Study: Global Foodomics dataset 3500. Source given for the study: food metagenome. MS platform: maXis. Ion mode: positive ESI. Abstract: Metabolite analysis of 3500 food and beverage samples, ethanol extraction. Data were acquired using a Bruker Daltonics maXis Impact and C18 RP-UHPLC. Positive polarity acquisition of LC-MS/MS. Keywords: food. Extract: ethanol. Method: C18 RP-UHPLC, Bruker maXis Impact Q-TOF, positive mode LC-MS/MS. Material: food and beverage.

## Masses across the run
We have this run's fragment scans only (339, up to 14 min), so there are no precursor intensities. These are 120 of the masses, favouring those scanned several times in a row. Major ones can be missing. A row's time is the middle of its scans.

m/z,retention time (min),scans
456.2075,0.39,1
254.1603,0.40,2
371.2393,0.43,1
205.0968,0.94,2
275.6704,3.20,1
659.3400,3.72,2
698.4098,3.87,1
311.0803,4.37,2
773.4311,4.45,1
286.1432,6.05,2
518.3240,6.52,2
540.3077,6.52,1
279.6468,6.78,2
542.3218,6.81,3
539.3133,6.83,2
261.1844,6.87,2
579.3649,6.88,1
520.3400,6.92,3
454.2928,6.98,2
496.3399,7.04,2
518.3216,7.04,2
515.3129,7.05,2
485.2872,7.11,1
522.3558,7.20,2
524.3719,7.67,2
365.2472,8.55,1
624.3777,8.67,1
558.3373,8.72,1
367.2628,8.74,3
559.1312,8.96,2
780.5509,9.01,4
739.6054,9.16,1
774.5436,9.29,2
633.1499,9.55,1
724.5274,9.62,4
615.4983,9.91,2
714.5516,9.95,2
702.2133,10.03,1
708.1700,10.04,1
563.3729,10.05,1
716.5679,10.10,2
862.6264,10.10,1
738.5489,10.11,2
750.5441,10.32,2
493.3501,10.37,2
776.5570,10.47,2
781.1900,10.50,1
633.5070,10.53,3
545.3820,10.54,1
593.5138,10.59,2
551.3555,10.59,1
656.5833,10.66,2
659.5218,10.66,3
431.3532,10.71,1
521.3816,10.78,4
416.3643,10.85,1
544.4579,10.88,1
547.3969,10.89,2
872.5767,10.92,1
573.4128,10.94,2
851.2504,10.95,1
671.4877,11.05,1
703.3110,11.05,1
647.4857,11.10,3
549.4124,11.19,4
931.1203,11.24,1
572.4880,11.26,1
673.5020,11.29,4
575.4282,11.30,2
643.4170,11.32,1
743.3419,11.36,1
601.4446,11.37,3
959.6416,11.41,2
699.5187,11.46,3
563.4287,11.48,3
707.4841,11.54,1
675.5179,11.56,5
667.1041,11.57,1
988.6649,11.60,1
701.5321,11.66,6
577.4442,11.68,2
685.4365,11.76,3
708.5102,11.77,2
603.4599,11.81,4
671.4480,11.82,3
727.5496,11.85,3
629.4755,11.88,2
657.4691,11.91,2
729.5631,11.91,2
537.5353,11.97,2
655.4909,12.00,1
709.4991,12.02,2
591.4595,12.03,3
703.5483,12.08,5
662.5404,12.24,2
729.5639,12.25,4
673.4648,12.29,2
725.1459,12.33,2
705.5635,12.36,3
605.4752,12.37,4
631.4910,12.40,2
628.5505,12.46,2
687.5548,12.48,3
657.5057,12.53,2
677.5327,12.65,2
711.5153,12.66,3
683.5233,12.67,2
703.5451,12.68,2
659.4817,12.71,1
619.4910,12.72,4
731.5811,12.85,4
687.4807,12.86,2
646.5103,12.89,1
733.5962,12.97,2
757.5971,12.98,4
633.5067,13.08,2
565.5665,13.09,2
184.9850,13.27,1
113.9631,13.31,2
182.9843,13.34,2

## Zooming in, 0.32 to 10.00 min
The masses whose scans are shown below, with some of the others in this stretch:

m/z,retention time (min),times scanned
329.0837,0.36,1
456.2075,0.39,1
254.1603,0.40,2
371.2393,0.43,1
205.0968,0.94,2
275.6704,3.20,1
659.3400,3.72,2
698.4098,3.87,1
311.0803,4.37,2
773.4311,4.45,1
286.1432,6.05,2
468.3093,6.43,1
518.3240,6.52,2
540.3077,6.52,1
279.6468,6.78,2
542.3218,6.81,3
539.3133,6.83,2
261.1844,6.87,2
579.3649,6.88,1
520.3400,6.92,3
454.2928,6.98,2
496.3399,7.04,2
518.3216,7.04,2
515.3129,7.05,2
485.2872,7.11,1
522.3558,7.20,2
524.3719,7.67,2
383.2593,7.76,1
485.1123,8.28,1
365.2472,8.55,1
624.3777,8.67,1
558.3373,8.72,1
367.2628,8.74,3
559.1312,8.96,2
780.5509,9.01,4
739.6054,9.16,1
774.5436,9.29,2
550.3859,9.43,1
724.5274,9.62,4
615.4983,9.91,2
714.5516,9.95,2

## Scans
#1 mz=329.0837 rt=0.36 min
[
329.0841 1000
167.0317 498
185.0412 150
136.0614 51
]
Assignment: The ion is C12H18NaO9+. This ion alone may not settle the call. (p = 0.96)

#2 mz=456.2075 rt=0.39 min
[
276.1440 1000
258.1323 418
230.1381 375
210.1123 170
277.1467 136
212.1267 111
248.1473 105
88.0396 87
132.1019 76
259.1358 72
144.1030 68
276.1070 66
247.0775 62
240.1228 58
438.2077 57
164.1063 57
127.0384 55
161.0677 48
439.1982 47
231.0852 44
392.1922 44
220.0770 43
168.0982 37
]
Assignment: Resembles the [M+H]+ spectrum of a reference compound (CC(C)CC(NC(C=O)C(O)C(O)C(O)CO)C(=O)O, m/z 294.1547); the precursor differs by +C6H10O5. Likely C18H33NO12, observed as [M+H]+. The link is tentative.

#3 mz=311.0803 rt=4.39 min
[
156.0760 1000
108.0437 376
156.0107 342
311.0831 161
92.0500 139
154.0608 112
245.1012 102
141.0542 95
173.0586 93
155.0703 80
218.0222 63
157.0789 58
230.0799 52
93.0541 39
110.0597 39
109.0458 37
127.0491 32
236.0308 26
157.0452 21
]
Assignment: Assigned product ions: 156.0760 C6H10N3O2+, 108.0437 C6H6NO+. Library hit: Sulfadimethoxine; C12H14N4O4S; [M+H]+; COc1cc(NS(=O)(=O)c2ccc(N)cc2)nc(OC)n1. Alternative with the same formula: Sulfadoxine (COc1ncnc(NS(=O)(=O)c2ccc(N)cc2)c1OC).

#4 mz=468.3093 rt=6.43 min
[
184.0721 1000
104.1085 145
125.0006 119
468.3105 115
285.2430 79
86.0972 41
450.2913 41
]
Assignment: LPC 14:0, C22H46NO7P, [M+H]+ (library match). Class: lysophosphatidylcholine.

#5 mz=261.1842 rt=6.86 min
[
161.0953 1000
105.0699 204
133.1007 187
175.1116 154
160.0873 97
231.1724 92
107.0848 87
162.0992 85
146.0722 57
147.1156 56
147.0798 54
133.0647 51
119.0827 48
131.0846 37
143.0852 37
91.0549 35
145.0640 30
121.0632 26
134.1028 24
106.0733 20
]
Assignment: The ion is C17H25O2+. (p = 0.98)

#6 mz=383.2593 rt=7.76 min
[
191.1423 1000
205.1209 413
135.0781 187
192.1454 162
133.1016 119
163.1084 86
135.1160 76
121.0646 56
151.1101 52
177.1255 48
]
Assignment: Fragment formulas: 205.1209 C13H17O2+, 191.1423 C13H19O+, 133.1016 C10H13+. Ion C25H35O3+, likely [M+H]+ of C25H34O3; structure open. (p = 0.85) Likely class: Benzene and substituted derivatives.

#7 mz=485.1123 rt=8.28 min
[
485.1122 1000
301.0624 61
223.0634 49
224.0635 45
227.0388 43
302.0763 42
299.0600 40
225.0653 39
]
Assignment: The ion is C23H21F3N2NaO3S+. This ion alone may not settle the call. (p = 0.90)

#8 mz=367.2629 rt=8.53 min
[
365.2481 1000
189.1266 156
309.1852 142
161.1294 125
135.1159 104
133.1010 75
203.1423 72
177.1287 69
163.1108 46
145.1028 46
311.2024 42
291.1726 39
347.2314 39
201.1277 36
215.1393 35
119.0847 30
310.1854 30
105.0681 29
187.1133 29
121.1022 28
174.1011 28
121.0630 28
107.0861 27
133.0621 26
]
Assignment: The ion is C25H35O2+. This scan alone may not settle the call.

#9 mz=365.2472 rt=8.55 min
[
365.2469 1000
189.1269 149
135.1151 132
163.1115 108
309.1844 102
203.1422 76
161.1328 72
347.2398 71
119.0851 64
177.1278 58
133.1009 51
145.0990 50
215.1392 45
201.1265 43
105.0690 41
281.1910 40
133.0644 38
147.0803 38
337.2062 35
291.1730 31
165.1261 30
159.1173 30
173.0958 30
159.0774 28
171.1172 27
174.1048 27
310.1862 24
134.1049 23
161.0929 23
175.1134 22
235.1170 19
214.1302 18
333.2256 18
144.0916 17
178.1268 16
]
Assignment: Losses from the precursor: C4H8 to 309.1844. Fragments with one fitting formula: 163.1115 C11H15O+, 133.1009 C10H13+, 119.0851 C9H11+, 105.0690 C8H9+. No formula scored well. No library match.

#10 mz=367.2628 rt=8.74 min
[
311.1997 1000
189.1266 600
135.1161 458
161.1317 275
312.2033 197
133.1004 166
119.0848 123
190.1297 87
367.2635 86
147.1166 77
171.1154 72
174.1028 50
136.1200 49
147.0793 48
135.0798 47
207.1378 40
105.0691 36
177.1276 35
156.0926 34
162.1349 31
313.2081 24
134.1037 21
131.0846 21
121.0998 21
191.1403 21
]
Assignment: Fragment formulas: 311.1997 C21H27O2+, 189.1266 C13H17O+, 135.1161 C10H15+. The ion is C25H35O2+. (p = 0.92)

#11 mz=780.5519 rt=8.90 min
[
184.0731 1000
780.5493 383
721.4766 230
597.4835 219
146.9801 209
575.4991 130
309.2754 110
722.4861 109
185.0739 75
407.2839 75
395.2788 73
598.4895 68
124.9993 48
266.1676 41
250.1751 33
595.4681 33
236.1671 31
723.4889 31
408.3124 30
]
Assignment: Losses from the precursor: C3H9N to 721.4766. Ion formula probably C42H80NNaO8P+. (p = 0.62) Likely class: Glycerophospholipids.

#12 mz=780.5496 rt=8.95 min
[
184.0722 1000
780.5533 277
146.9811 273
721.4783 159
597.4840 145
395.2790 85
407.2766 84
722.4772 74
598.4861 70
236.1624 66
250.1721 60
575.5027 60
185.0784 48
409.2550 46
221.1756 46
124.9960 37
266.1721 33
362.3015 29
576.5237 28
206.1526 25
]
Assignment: Peaks explained: 721.4783 C39H71NaO8P+, 395.2790 C23H39O5+, 236.1624 C12H23NNaO2+, 146.9811 C2H5NaO4P+. Ion formula probably C42H80NNaO8P+. (p = 0.62) Likely class: Glycerophospholipids.

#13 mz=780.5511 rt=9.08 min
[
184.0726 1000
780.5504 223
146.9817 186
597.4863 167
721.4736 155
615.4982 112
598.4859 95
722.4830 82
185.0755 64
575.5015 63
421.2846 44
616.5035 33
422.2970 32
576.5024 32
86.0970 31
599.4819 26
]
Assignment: Losses from the precursor: C3H9N to 721.4736. Ion formula probably C42H80NNaO8P+. (p = 0.62) Likely class: Glycerophospholipids.

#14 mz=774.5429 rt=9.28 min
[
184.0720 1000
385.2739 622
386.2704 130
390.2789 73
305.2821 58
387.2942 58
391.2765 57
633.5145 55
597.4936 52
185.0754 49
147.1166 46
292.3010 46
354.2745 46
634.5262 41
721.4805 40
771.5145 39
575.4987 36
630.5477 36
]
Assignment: The ion is C45H77NO7P+. (p = 1.00) Likely class: Glycerophospholipids.

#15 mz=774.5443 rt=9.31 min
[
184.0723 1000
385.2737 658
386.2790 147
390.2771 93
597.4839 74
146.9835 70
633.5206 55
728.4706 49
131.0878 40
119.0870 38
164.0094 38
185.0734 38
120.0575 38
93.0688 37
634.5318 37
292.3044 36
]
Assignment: Ion formula probably C43H78NNaO7P+. This ion alone may not settle the call. (p = 0.71)

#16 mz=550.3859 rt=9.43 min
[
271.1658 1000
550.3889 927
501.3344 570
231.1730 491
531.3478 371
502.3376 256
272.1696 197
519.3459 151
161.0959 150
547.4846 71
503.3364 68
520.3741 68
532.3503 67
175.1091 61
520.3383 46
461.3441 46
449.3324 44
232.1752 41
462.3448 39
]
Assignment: Tentative formulas, best first: C28H57NO7P+ 0.26. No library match.

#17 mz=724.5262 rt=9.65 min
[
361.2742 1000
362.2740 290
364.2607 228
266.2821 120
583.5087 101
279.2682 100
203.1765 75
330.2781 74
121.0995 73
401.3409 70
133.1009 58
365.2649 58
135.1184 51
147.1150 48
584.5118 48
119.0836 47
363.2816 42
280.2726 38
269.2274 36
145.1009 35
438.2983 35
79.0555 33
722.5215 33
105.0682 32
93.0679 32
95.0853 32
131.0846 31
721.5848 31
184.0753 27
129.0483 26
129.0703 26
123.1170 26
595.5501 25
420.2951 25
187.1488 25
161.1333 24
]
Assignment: A weak lead: PE O-36:5, C41H74NO7P, [M+H]+. (p = 0.54)

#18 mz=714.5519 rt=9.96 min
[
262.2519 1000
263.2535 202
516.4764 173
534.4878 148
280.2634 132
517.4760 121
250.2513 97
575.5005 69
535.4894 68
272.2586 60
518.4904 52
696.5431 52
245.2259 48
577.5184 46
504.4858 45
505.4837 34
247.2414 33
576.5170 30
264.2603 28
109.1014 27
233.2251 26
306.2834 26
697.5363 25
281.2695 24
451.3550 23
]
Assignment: Losses from the precursor: C6H12O6 to 534.4878. A weak lead: HexCer 34:2;O3, C40H75NO9, [M+H]+. (p = 0.52)

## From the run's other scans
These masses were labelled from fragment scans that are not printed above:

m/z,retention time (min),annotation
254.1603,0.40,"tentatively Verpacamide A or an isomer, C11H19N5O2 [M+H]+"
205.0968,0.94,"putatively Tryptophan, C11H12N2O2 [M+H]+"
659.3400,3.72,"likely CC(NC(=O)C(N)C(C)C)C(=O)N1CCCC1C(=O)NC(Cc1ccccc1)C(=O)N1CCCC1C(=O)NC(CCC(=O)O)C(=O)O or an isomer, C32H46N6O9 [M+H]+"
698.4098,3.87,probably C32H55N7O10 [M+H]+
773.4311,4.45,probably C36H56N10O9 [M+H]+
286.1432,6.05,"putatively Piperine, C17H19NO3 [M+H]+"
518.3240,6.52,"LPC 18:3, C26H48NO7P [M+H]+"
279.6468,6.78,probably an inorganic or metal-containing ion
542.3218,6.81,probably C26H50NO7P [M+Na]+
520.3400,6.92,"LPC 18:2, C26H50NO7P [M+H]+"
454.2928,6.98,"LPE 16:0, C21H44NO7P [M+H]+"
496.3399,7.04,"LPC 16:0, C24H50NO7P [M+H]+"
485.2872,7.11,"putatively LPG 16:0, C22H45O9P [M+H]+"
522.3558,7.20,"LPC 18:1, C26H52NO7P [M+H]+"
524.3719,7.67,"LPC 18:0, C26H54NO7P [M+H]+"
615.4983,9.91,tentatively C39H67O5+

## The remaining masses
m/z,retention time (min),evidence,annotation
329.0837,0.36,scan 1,probably C12H18NaO9+
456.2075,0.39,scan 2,probably C18H33NO12 [M+H]+
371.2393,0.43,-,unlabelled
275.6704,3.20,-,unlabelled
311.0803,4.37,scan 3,"putatively Sulfadimethoxine or an isomer, C12H14N4O4S [M+H]+, often an added standard"
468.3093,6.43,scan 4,"putatively LPC 14:0, C22H46NO7P [M+H]+"
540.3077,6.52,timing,probably [M+Na]+ of the molecule that gives 518.3240 (LPC 18:3)
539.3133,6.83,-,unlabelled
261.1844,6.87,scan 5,C17H25O2+
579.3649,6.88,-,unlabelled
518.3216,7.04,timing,probably [M+Na]+ of the molecule that gives 496.3399 (LPC 16:0)
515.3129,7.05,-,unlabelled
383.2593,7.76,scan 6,probably C25H34O3 [M+H]+
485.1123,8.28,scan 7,probably C23H21F3N2NaO3S+
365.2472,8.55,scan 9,unlabelled
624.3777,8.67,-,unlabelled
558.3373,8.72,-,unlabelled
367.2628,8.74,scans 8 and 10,probably C25H35O2+
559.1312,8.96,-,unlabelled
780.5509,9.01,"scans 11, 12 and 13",tentatively C42H80NNaO8P+
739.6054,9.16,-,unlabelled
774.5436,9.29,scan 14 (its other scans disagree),C45H77NO7P+
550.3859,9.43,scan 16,unlabelled
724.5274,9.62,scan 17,"tentatively PE O-36:5, C41H74NO7P [M+H]+"
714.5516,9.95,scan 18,"tentatively HexCer 34:2;O3, C40H75NO9 [M+H]+"

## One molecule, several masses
- At 6.52 min, 2 masses probably come from one molecule, LPC 18:3 (C26H48NO7P): 518.3240 [M+H]+ and 540.3077 [M+Na]+.
- At 7.04 min, 2 masses probably come from one molecule, LPC 16:0 (C24H50NO7P): 496.3399 [M+H]+ and 518.3216 [M+Na]+.